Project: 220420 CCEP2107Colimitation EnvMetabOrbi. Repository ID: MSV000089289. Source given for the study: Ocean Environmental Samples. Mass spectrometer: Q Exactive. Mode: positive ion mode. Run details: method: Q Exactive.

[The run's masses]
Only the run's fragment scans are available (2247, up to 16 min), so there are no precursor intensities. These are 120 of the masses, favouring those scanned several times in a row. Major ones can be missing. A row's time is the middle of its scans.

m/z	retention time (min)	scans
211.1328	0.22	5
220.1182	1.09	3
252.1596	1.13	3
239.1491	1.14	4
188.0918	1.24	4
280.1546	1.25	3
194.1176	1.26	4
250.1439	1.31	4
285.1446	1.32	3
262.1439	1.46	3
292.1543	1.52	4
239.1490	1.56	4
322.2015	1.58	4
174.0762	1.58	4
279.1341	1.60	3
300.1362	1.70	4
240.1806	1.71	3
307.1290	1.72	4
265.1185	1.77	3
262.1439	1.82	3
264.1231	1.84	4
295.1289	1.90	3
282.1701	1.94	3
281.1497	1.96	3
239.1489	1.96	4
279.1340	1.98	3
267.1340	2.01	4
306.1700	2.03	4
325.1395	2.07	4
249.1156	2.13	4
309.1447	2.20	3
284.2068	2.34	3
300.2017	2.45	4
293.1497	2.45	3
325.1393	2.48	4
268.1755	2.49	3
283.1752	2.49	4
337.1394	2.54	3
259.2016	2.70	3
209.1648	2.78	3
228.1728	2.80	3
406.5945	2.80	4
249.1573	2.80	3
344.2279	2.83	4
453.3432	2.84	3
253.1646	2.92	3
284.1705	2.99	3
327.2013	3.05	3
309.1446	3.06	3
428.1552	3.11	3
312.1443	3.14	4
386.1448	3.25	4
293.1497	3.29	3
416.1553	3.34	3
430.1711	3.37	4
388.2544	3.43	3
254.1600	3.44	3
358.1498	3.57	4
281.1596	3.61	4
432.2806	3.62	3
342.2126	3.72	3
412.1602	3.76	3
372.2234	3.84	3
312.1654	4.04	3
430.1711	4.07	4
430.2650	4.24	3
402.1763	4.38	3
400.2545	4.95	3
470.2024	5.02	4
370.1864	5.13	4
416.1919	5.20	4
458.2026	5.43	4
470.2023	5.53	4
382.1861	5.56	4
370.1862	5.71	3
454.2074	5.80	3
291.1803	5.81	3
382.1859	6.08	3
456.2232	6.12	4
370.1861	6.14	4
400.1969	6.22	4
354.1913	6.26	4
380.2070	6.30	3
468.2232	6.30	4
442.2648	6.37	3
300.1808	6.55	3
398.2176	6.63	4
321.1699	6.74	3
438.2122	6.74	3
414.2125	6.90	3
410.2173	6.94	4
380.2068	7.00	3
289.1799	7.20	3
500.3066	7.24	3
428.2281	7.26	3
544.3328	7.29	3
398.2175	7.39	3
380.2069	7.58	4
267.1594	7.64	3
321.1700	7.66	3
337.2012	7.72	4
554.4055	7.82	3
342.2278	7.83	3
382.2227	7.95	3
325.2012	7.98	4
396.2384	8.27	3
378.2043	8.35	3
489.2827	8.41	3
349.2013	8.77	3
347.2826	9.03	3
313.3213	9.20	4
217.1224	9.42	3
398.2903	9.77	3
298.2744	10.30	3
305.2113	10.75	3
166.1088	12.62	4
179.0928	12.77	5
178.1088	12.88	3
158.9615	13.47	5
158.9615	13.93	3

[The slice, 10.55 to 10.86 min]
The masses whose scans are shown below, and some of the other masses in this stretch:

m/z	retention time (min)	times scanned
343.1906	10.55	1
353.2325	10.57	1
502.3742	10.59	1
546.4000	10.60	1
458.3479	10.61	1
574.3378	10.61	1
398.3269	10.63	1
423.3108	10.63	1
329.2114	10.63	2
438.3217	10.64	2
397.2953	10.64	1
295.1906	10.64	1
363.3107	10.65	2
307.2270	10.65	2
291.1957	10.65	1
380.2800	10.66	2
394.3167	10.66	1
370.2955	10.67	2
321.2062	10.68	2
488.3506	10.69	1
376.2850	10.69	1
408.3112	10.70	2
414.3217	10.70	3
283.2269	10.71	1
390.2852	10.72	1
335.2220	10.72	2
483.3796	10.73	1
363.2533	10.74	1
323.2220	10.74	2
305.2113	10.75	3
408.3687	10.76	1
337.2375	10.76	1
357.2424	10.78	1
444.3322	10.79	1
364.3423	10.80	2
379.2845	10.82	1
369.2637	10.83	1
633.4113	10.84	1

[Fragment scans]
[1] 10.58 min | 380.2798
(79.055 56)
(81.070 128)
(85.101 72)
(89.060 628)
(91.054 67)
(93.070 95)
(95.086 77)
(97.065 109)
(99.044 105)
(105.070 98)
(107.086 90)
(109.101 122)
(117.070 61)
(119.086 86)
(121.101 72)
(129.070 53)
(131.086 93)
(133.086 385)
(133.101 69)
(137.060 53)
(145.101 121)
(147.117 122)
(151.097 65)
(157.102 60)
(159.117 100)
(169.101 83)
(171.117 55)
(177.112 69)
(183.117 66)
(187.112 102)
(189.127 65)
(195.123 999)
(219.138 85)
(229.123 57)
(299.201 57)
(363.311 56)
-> Ion C22H38NO4+, likely [M+NH4]+ of C22H34O4; structure open. Confidence 0.86.
Annotated peaks: 79.055 C6H7+; 81.070 C6H9+; 85.101 C6H13+; 91.054 C7H7+; 93.070 C7H9+; 95.086 C7H11+; 97.065 C6H9O+; 99.044 C5H7O2+; 105.070 C8H9+; 107.086 C8H11+; 109.101 C8H13+; 117.070 C9H9+; 119.086 C9H11+; 121.101 C9H13+; 129.070 C10H9+; 131.086 C10H11+; 133.101 C10H13+; 137.060 C8H9O2+; 145.101 C11H13+; 147.117 C11H15+; 151.097 C6H15O4+; 157.102 C12H13+; 159.117 C12H15+; 169.101 C13H13+; 171.117 C13H15+; 183.117 C14H15+; 187.112 C13H15O+; 189.127 C13H17O+ (loss of C9H21NO3); 219.138 C14H19O2+ (loss of C8H19NO2); 299.201 C20H27O2+

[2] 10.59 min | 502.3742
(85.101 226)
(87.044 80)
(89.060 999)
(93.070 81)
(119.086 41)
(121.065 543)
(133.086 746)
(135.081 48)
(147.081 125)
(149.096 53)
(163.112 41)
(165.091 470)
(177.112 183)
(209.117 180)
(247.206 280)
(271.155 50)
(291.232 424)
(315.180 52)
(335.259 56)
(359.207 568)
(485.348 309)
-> Ion C27H52NO7+, likely [M+NH4]+ of C27H48O7; structure open. Confidence 1.00.
Annotated peaks: 85.101 C6H13+; 87.044 C4H7O2+; 93.070 C7H9+; 119.086 C9H11+; 121.065 C8H9O+; 135.081 C9H11O+; 147.081 C10H11O+; 149.096 C10H13O+; 163.112 C11H15O+; 165.091 C10H13O2+; 209.117 C12H17O3+; 247.206 C17H27O+; 271.155 C14H23O5+; 315.180 C16H27O6+ (loss of C11H25NO); 359.207 C18H31O7+ (loss of C9H21N); 485.348 C27H49O7+ (loss of NH3)
Candidates for C27H48O7 [M+NH4]+, with the chance of each: CCCCCCC(C)(C)c1ccc(OCCOCCOCCOCCOCCOCCO)cc1 (0.21); CCCCCCCCCc1ccc(OCCOCCOCCOCCOCCOCCO)cc1 (0.14); something else (0.65)

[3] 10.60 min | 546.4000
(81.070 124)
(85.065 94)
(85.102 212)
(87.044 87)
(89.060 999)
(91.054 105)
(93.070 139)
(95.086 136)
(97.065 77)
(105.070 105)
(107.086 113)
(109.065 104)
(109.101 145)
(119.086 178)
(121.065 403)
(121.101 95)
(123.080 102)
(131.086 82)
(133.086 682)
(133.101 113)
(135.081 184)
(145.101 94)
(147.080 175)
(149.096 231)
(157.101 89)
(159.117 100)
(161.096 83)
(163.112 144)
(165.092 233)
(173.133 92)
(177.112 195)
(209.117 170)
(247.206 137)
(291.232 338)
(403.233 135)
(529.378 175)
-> Tentatively CCCCCCCCCc1ccc(OCCOCCOCCOCCOCCOCCOCCO)cc1 or a related isomer (C29H52O8, [M+NH4]+). Confidence 0.52.
Annotated peaks: 81.070 C6H9+; 85.065 C5H9O+; 85.102 C6H13+; 87.044 C4H7O2+; 91.054 C7H7+; 93.070 C7H9+; 95.086 C7H11+; 97.065 C6H9O+; 105.070 C8H9+; 107.086 C8H11+; 109.065 C7H9O+; 109.101 C8H13+; 119.086 C9H11+; 121.065 C8H9O+; 121.101 C9H13+; 123.080 C8H11O+; 131.086 C10H11+; 133.101 C10H13+; 135.081 C9H11O+; 145.101 C11H13+; 147.080 C10H11O+; 149.096 C10H13O+; 157.101 C12H13+; 159.117 C12H15+; 161.096 C11H13O+; 163.112 C11H15O+; 165.092 C10H13O2+; 173.133 C13H17+; 209.117 C12H17O3+; 247.206 C17H27O+; 291.232 C19H31O2+; 403.233 C20H35O8+ (loss of C9H21N)
Candidates for C29H52O8 [M+NH4]+, with the chance of each: CCCCCCCCCc1ccc(OCCOCCOCCOCCOCCOCCOCCO)cc1 (0.23); CCCCCCC(C)(C)c1ccc(OCCOCCOCCOCCOCCOCCOCCO)cc1 (0.11); CCCCCCCCCc1ccccc1OCCOCCOCCOCCOCCOCCOCCO (0.05); CCC(C)CCC(CC)c1ccc(OCCOCCOCCOCCOCCOCCOCCO)cc1 (0.04); something else (0.57)

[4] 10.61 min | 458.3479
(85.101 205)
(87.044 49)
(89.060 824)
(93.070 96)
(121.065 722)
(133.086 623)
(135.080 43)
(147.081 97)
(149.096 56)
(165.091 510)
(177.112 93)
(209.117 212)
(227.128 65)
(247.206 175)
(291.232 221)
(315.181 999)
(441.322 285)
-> Ion C25H48NO6+, likely [M+NH4]+ of C25H44O6; structure open. Confidence 1.00. Likely class: Benzene and substituted derivatives.
Annotated peaks: 85.101 C6H13+; 87.044 C4H7O2+; 93.070 C7H9+; 121.065 C8H9O+; 135.080 C9H11O+; 147.081 C10H11O+; 149.096 C10H13O+; 165.091 C10H13O2+; 209.117 C12H17O3+; 227.128 C12H19O4+; 247.206 C17H27O+; 315.181 C16H27O6+ (loss of C9H21N); 441.322 C25H45O6+ (loss of NH3)
Candidates for C25H44O6 [M+NH4]+, with the chance of each: CCCCCCC(C)(C)c1ccc(OCCOCCOCCOCCOCCO)cc1 (0.28); CCCCCCCCCc1ccc(OCCOCCOCCOCCOCCO)cc1 (0.14); something else (0.58)

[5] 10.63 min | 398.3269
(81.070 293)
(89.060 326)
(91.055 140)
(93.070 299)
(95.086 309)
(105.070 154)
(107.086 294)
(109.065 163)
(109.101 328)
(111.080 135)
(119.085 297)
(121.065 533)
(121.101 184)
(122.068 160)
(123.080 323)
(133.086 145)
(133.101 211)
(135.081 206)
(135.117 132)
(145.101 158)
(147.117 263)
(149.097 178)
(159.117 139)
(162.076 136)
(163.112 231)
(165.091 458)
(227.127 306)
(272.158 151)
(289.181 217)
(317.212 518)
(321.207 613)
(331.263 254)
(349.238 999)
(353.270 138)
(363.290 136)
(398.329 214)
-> Ion C23H44NO4+, likely [M+NH4]+ of C23H40O4; structure open. Confidence 0.75.
Annotated peaks: 81.070 C6H9+; 91.055 C7H7+; 93.070 C7H9+; 95.086 C7H11+; 105.070 C8H9+; 107.086 C8H11+; 109.065 C7H9O+; 109.101 C8H13+; 111.080 C7H11O+; 119.085 C9H11+; 121.065 C8H9O+; 121.101 C9H13+; 123.080 C8H11O+; 133.101 C10H13+; 135.081 C9H11O+; 135.117 C10H15+; 145.101 C11H13+; 147.117 C11H15+; 149.097 C10H13O+; 159.117 C12H15+; 162.076 C6H12NO4+; 163.112 C11H15O+; 165.091 C10H13O2+; 227.127 C12H19O4+ (loss of C11H25N); 331.263 C22H35O2+; 353.270 C21H37O4+ (loss of C2H7N); 363.290 C23H39O3+ (loss of H2O + NH3); 398.329 C23H44NO4+ (precursor)

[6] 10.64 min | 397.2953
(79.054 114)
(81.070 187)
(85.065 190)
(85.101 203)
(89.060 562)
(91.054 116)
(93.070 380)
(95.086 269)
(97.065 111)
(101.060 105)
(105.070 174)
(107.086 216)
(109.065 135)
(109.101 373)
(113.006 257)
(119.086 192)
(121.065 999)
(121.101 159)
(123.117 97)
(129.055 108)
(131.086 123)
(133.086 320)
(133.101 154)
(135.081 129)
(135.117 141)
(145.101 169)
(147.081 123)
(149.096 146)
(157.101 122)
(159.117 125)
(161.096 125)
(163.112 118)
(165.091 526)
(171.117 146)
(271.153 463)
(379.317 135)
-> Best ion formula, uncertain: C23H41O5+. Another ion of the same compound would help confirm this. Confidence 0.77.
Annotated peaks: 79.054 C6H7+; 81.070 C6H9+; 85.065 C5H9O+; 85.101 C6H13+; 91.054 C7H7+; 93.070 C7H9+; 95.086 C7H11+; 97.065 C6H9O+; 101.060 C5H9O2+; 105.070 C8H9+; 107.086 C8H11+; 109.065 C7H9O+; 109.101 C8H13+; 119.086 C9H11+; 121.065 C8H9O+; 121.101 C9H13+; 123.117 C9H15+; 129.055 C6H9O3+; 131.086 C10H11+; 133.101 C10H13+; 135.081 C9H11O+; 135.117 C10H15+; 145.101 C11H13+; 147.081 C10H11O+; 149.096 C10H13O+; 157.101 C12H13+; 159.117 C12H15+; 161.096 C11H13O+; 163.112 C11H15O+; 165.091 C10H13O2+; 171.117 C13H15+; 271.153 C14H23O5+ (loss of C9H18)

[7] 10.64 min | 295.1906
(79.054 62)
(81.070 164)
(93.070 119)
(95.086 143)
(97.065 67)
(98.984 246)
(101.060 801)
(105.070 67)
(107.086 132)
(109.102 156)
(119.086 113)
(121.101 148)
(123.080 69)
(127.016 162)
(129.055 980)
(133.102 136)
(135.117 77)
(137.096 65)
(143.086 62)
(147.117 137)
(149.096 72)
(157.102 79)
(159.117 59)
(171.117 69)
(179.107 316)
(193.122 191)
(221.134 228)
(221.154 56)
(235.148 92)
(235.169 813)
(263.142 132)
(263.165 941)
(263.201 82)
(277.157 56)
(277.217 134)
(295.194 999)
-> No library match. No confident formula. Precursor loses CH4O to 263.165, C2H4O2 to 235.169. Fragments with one fitting formula: 159.117 C12H15+, 149.096 C10H13O+, 147.117 C11H15+, 137.096 C9H13O+, 135.117 C10H15+, 133.102 C10H13+, 129.055 C6H9O3+, 121.101 C9H13+, 119.086 C9H11+, 109.102 C8H13+, 107.086 C8H11+, 105.070 C8H9+, 101.060 C5H9O2+, 97.065 C6H9O+, 95.086 C7H11+, 93.070 C7H9+, 81.070 C6H9+, 79.054 C6H7+.

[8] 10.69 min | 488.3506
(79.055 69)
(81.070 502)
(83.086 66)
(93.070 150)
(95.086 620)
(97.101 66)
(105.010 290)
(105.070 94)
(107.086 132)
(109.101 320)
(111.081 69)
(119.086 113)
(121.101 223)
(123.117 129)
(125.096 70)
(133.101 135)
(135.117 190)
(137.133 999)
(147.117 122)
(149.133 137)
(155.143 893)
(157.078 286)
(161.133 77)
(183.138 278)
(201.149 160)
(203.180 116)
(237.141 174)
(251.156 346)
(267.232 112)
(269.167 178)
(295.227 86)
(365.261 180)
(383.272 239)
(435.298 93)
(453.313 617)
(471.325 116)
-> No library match. Tentative formulas, best first: C27H51ClNO4+, score 0.44. Precursor loses NH3 to 471.325, H2O + NH3 to 453.313. Fragments with one fitting formula: 161.133 C12H17+, 155.143 C10H19O+, 149.133 C11H17+, 147.117 C11H15+, 137.133 C10H17+, 135.117 C10H15+, 133.101 C10H13+, 125.096 C8H13O+, 123.117 C9H15+, 121.101 C9H13+, 119.086 C9H11+, 111.081 C7H11O+, 109.101 C8H13+, 107.086 C8H11+, 105.070 C8H9+, 97.101 C7H13+, 95.086 C7H11+, 93.070 C7H9+, 83.086 C6H11+, 81.070 C6H9+, 79.055 C6H7+.

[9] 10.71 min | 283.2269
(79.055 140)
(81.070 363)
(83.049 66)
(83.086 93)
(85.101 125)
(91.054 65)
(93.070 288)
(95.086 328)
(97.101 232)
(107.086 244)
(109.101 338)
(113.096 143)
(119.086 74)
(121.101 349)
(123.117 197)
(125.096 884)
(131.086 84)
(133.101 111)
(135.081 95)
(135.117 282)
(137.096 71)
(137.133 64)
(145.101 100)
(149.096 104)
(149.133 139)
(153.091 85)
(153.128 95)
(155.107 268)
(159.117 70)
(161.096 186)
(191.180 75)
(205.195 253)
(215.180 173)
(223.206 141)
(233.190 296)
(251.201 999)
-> A weak lead: FA 16:2;O methyl ester, C17H30O3, [M+H]+. Confidence 0.83.
Annotated peaks: 79.055 C6H7+; 81.070 C6H9+; 83.049 C5H7O+; 83.086 C6H11+; 85.101 C6H13+ (loss of C11H18O3); 91.054 C7H7+; 93.070 C7H9+ (loss of C10H22O3); 95.086 C7H11+ (loss of C10H20O3); 97.101 C7H13+ (loss of C10H18O3); 107.086 C8H11+ (loss of C9H20O3); 109.101 C8H13+ (loss of C9H18O3); 113.096 C7H13O+ (loss of C10H18O2); 119.086 C9H11+; 121.101 C9H13+ (loss of C8H18O3); 123.117 C9H15+ (loss of C8H16O3); 125.096 C8H13O+ (loss of C9H18O2); 131.086 C10H11+; 133.101 C10H13+; 135.081 C9H11O+; 135.117 C10H15+ (loss of C7H16O3); 137.096 C9H13O+ (loss of C8H18O2); 137.133 C10H17+ (loss of C7H14O3); 145.101 C11H13+; 149.096 C10H13O+; 149.133 C11H17+ (loss of C6H14O3); 153.091 C9H13O2+ (loss of C8H18O); 153.128 C10H17O+ (loss of C7H14O2); 155.107 C9H15O2+ (loss of C8H16O); 191.180 C14H23+ (loss of C3H8O3); 205.195 C15H25+ (loss of C2H6O3); 215.180 C16H23+; 223.206 C15H27O+ (loss of C2H4O2); 233.190 C16H25O+; 251.201 C16H27O2+ (loss of CH4O)

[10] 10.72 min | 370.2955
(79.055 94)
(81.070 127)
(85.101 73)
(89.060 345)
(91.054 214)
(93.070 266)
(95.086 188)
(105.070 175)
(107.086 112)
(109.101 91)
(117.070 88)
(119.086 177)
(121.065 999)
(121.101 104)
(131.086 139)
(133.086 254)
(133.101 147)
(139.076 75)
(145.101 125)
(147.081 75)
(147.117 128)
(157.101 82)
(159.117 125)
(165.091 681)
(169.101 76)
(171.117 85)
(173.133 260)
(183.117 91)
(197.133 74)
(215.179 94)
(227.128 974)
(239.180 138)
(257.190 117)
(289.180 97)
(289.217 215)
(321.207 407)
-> Ion C21H40NO4+, likely [M+NH4]+ of C21H36O4; structure open. Confidence 0.90.
Annotated peaks: 79.055 C6H7+; 81.070 C6H9+; 85.101 C6H13+; 91.054 C7H7+; 93.070 C7H9+; 95.086 C7H11+; 105.070 C8H9+; 107.086 C8H11+; 109.101 C8H13+; 117.070 C9H9+; 119.086 C9H11+; 121.065 C8H9O+; 121.101 C9H13+; 131.086 C10H11+; 133.101 C10H13+; 139.076 C8H11O2+; 145.101 C11H13+; 147.081 C10H11O+; 147.117 C11H15+; 157.101 C12H13+; 159.117 C12H15+; 165.091 C10H13O2+; 169.101 C13H13+; 171.117 C13H15+; 173.133 C13H17+; 183.117 C14H15+; 197.133 C15H17+; 227.128 C12H19O4+ (loss of C9H21N); 239.180 C18H23+; 257.190 C18H25O+; 289.217 C19H29O2+

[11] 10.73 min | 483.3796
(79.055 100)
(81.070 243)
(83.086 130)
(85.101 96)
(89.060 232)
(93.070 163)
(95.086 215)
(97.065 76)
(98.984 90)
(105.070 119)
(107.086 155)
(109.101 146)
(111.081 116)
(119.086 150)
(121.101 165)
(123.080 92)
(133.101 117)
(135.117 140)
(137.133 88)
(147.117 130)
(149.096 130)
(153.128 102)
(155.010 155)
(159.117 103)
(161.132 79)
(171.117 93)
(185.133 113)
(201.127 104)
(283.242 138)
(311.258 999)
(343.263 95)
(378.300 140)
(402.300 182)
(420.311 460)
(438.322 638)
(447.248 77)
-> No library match. Tentative formulas, best first: C27H51N2O5+, score 0.81. Under C27H51N2O5+: fragments: 438.322 C25H44NO5+, 420.311 C25H42NO4+, 402.300 C25H40NO3+, 378.300 C23H40NO3+, 311.258 C19H35O3+, 201.127 C14H17O+, 185.133 C14H17+, 171.117 C13H15+, 161.132 C12H17+, 159.117 C12H15+, 153.128 C10H17O+, 149.096 C10H13O+, 147.117 C11H15+, 137.133 C10H17+, 135.117 C10H15+, 133.101 C10H13+, 123.080 C8H11O+, 121.101 C9H13+, 119.086 C9H11+, 111.081 C7H11O+, 109.101 C8H13+, 107.086 C8H11+, 105.070 C8H9+, 97.065 C6H9O+, 95.086 C7H11+, 93.070 C7H9+, 85.101 C6H13+, 83.086 C6H11+, 81.070 C6H9+, 79.055 C6H7+. Precursor loses C2H7N to 438.322.

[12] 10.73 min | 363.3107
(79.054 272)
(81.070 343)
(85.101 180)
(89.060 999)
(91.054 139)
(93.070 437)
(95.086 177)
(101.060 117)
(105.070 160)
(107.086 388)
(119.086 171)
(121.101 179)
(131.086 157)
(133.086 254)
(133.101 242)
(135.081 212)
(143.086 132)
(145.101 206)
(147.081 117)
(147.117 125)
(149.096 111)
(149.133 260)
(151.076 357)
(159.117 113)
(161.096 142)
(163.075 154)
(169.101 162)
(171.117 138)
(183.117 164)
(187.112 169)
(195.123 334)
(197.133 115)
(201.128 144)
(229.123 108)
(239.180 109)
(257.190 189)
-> Tentatively 3,6,9,12-Tetraoxatetracosan-1-ol, CCCCCCCCCCCCOCCOCCOCCOCCO or a related isomer (C20H42O5, [M+H]+). Confidence 0.55.
Annotated peaks: 79.054 C6H7+; 81.070 C6H9+; 85.101 C6H13+; 91.054 C7H7+; 93.070 C7H9+; 95.086 C7H11+; 101.060 C5H9O2+; 105.070 C8H9+; 107.086 C8H11+; 119.086 C9H11+; 121.101 C9H13+; 131.086 C10H11+; 133.101 C10H13+; 135.081 C9H11O+; 145.101 C11H13+; 147.117 C11H15+; 149.096 C10H13O+; 149.133 C11H17+; 159.117 C12H15+; 195.123 C8H19O5+ (loss of C12H24)

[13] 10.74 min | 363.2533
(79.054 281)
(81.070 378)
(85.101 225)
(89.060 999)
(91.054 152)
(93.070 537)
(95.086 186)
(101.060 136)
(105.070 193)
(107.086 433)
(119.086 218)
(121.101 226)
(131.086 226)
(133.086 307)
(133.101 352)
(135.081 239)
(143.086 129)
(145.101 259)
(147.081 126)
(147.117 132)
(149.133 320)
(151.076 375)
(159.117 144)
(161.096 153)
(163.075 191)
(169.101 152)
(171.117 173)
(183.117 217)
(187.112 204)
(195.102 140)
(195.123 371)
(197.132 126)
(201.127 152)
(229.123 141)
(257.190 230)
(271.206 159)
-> Comes out with scan 1, and together they fit one molecule, C22H34O4, as [M+NH4]+ there and [M+H]+ here. The ion is then C22H35O4+.
Annotated peaks: 79.054 C6H7+; 81.070 C6H9+; 85.101 C6H13+; 91.054 C7H7+; 93.070 C7H9+; 95.086 C7H11+; 101.060 C5H9O2+; 105.070 C8H9+; 107.086 C8H11+; 119.086 C9H11+; 121.101 C9H13+; 131.086 C10H11+; 133.101 C10H13+; 135.081 C9H11O+; 143.086 C11H11+; 145.101 C11H13+; 147.081 C10H11O+; 147.117 C11H15+; 149.133 C11H17+; 151.076 C9H11O2+; 159.117 C12H15+; 161.096 C11H13O+; 163.075 C10H11O2+; 169.101 C13H13+; 171.117 C13H15+ (loss of C9H20O4); 183.117 C14H15+; 187.112 C13H15O+ (loss of C9H20O3); 195.102 C11H15O3+ (loss of C11H20O); 197.132 C15H17+; 201.127 C14H17O+ (loss of C8H18O3); 257.190 C18H25O+ (loss of C4H10O3); 271.206 C19H27O+ (loss of C3H8O3)

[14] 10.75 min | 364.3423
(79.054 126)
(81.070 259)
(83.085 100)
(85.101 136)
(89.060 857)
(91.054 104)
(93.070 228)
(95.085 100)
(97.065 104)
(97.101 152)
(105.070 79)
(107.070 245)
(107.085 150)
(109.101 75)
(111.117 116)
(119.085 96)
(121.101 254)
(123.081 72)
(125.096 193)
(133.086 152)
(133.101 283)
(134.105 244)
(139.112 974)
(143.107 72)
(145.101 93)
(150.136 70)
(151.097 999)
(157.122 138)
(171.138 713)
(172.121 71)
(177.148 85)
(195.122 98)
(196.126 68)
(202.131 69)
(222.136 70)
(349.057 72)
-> Ion C20H46NO4+, likely [M+NH4]+ of C20H42O4; structure open. A better scan would help confirm this. Confidence 0.70.
Annotated peaks: 79.054 C6H7+; 81.070 C6H9+; 83.085 C6H11+; 85.101 C6H13+; 91.054 C7H7+; 93.070 C7H9+; 95.085 C7H11+; 97.065 C6H9O+; 97.101 C7H13+; 105.070 C8H9+; 107.070 C4H11O3+; 107.085 C8H11+; 109.101 C8H13+; 111.117 C8H15+; 119.085 C9H11+; 121.101 C9H13+; 123.081 C8H11O+; 125.096 C8H13O+; 133.101 C10H13+; 139.112 C9H15O+; 143.107 C8H15O2+; 151.097 C6H15O4+; 157.122 C9H17O2+; 171.138 C10H19O2+; 177.148 C9H21O3+ (loss of C11H25NO)

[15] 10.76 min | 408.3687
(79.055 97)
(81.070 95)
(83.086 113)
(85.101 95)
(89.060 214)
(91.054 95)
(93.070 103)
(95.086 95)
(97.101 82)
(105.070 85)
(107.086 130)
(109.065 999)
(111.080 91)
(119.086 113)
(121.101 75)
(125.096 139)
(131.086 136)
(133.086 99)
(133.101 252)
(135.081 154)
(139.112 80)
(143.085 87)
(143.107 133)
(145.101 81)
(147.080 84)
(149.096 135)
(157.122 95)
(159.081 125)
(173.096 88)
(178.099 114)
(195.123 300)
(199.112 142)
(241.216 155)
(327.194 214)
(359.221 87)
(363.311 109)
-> Ion C22H50NO5+, likely [M+NH4]+ of C22H46O5; structure open. A better scan would help confirm this. Confidence 0.84.
Annotated peaks: 79.055 C6H7+; 81.070 C6H9+; 83.086 C6H11+; 85.101 C6H13+; 91.054 C7H7+; 93.070 C7H9+; 95.086 C7H11+; 97.101 C7H13+; 105.070 C8H9+; 107.086 C8H11+; 109.065 C7H9O+; 111.080 C7H11O+; 119.086 C9H11+; 121.101 C9H13+; 125.096 C8H13O+; 131.086 C10H11+; 133.101 C10H13+; 135.081 C9H11O+; 139.112 C9H15O+; 143.107 C8H15O2+; 145.101 C11H13+; 149.096 C10H13O+; 157.122 C9H17O2+; 195.123 C8H19O5+; 363.311 C20H43O5+ (loss of C2H7N)
Candidates for C22H46O5 [M+NH4]+, with the chance of each: 2-[2-[2-(2-tetradecoxyethoxy)ethoxy]ethoxy]ethanol, CCCCCCCCCCCCCCOCCOCCOCCOCCO (0.27); something else (0.73)

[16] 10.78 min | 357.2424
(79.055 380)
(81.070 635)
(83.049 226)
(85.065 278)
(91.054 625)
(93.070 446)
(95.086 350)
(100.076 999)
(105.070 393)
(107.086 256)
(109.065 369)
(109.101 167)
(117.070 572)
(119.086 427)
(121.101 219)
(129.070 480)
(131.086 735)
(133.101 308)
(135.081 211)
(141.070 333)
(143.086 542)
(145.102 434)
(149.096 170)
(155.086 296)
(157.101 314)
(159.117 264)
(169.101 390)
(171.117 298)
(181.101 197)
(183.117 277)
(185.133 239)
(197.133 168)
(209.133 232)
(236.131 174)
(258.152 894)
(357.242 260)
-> Best ion formula, uncertain: C23H33O3+. Confidence 0.75.
Annotated peaks: 79.055 C6H7+; 81.070 C6H9+; 83.049 C5H7O+; 85.065 C5H9O+; 91.054 C7H7+; 93.070 C7H9+; 95.086 C7H11+; 105.070 C8H9+; 107.086 C8H11+; 109.065 C7H9O+; 109.101 C8H13+; 117.070 C9H9+; 119.086 C9H11+; 121.101 C9H13+; 129.070 C10H9+; 131.086 C10H11+; 133.101 C10H13+; 135.081 C9H11O+; 141.070 C11H9+; 143.086 C11H11+; 145.102 C11H13+; 149.096 C10H13O+; 155.086 C12H11+; 157.101 C12H13+; 159.117 C12H15+ (loss of C11H18O3); 169.101 C13H13+ (loss of C10H20O3); 171.117 C13H15+ (loss of C10H18O3); 181.101 C14H13+ (loss of C9H20O3); 183.117 C14H15+ (loss of C9H18O3); 185.133 C14H17+ (loss of C9H16O3); 197.133 C15H17+ (loss of C8H16O3); 209.133 C16H17+ (loss of C7H16O3); 357.242 C23H33O3+ (precursor)

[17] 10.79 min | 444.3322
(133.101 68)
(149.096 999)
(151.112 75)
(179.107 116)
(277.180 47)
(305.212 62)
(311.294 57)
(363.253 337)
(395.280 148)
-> Ion C24H46NO6+, likely [M+NH4]+ of C24H42O6; structure open. Confidence 0.85.
Annotated peaks: 133.101 C10H13+; 149.096 C10H13O+; 151.112 C10H15O+; 179.107 C11H15O2+; 311.294 C20H39O2+ (loss of C4H7NO4); 363.253 C22H35O4+; 395.280 C23H39O5+

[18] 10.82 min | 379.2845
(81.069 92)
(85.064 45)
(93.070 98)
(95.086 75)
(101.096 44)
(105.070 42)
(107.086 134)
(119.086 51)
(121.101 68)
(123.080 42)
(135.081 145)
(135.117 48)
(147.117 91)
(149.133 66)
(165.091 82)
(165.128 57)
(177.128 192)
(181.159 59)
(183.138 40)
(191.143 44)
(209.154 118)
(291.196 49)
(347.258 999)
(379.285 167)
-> Ion C23H39O4+, likely [M+H]+ of C23H38O4; structure open. Confidence 0.85.
Annotated peaks: 81.069 C6H9+; 85.064 C5H9O+; 93.070 C7H9+; 95.086 C7H11+; 101.096 C6H13O+; 105.070 C8H9+; 107.086 C8H11+; 119.086 C9H11+; 121.101 C9H13+; 123.080 C8H11O+; 135.081 C9H11O+; 135.117 C10H15+; 147.117 C11H15+; 149.133 C11H17+; 165.091 C10H13O2+; 165.128 C11H17O+; 177.128 C12H17O+; 181.159 C12H21O+ (loss of C11H18O3); 183.138 C11H19O2+ (loss of C12H20O2); 191.143 C13H19O+ (loss of C10H20O3); 209.154 C13H21O2+ (loss of C10H18O2); 291.196 C18H27O3+ (loss of C5H12O); 347.258 C22H35O3+ (loss of CH4O); 379.285 C23H39O4+ (precursor)

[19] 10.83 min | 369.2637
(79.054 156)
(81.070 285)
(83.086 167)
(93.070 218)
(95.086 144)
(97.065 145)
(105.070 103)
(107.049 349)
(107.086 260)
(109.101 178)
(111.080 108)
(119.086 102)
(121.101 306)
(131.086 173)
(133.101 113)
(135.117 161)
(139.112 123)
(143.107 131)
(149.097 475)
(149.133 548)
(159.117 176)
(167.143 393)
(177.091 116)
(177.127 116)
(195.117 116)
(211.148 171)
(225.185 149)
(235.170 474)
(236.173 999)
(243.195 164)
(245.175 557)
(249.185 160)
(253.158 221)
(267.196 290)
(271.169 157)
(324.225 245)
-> Ion C21H37O5+, likely [M+H]+ of C21H36O5; structure open. Confidence 0.80.
Annotated peaks: 79.054 C6H7+; 81.070 C6H9+; 83.086 C6H11+; 93.070 C7H9+; 95.086 C7H11+; 97.065 C6H9O+; 105.070 C8H9+; 107.049 C7H7O+; 107.086 C8H11+; 109.101 C8H13+; 111.080 C7H11O+; 119.086 C9H11+; 121.101 C9H13+; 131.086 C10H11+; 133.101 C10H13+; 135.117 C10H15+; 139.112 C9H15O+; 143.107 C8H15O2+; 149.097 C10H13O+; 149.133 C11H17+; 159.117 C12H15+; 167.143 C11H19O+; 177.091 C11H13O2+; 177.127 C12H17O+ (loss of C9H20O4); 195.117 C15H15+; 225.185 C14H25O2+ (loss of C7H12O3); 235.170 C15H23O2+ (loss of C6H14O3); 243.195 C14H27O3+ (loss of C7H10O2); 245.175 C13H25O4+ (loss of C8H12O); 249.185 C16H25O2+ (loss of C5H12O3); 253.158 C18H21O+; 267.196 C16H27O3+ (loss of C5H10O2); 271.169 C18H23O2+

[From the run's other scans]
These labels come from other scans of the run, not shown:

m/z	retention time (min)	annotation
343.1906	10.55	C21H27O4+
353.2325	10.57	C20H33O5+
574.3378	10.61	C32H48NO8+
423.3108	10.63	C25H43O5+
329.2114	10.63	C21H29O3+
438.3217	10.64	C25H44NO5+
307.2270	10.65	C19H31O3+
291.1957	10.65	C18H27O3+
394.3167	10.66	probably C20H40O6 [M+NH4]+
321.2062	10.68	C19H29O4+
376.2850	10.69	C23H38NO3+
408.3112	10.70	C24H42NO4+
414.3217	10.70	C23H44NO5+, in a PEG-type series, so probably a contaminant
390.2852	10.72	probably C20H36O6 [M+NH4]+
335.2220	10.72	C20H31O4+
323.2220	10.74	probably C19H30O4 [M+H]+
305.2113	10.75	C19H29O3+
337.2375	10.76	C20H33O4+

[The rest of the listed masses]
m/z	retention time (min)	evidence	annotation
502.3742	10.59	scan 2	probably C27H48O7 [M+NH4]+, in a PEG-type series, so probably a contaminant
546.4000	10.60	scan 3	tentatively CCCCCCCCCc1ccc(OCCOCCOCCOCCOCCOCCOCCO)cc1 or an isomer, C29H52O8 [M+NH4]+, usually a lab contaminant
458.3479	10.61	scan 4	probably C25H44O6 [M+NH4]+, in a PEG-type series, so probably a contaminant
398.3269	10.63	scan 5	probably C23H40O4 [M+NH4]+
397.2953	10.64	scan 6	tentatively C23H41O5+
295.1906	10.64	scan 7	unassigned
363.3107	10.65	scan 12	tentatively 3,6,9,12-Tetraoxatetracosan-1-ol or an isomer, C20H42O5 [M+H]+, usually a lab contaminant
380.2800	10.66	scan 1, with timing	probably [M+NH4]+ of the molecule that gives 363.2533 (C22H34O4)
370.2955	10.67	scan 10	probably C21H36O4 [M+NH4]+, in a PEG-type series, so probably a contaminant
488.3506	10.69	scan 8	unassigned
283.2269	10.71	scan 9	tentatively FA 16:2;O methyl ester, C17H30O3 [M+H]+
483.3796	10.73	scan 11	unassigned
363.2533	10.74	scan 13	probably C22H34O4 [M+H]+
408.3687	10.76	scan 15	probably C22H46O5 [M+NH4]+
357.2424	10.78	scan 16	tentatively C23H33O3+
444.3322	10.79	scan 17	probably C24H42O6 [M+NH4]+
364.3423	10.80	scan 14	probably C20H42O4 [M+NH4]+
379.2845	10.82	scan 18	probably C23H38O4 [M+H]+
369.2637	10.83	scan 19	probably C21H36O5 [M+H]+
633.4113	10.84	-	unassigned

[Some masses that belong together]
- At 10.74 min, 2 masses probably come from one molecule, C22H34O4: 363.2533 [M+H]+ and 380.2800 [M+NH4]+.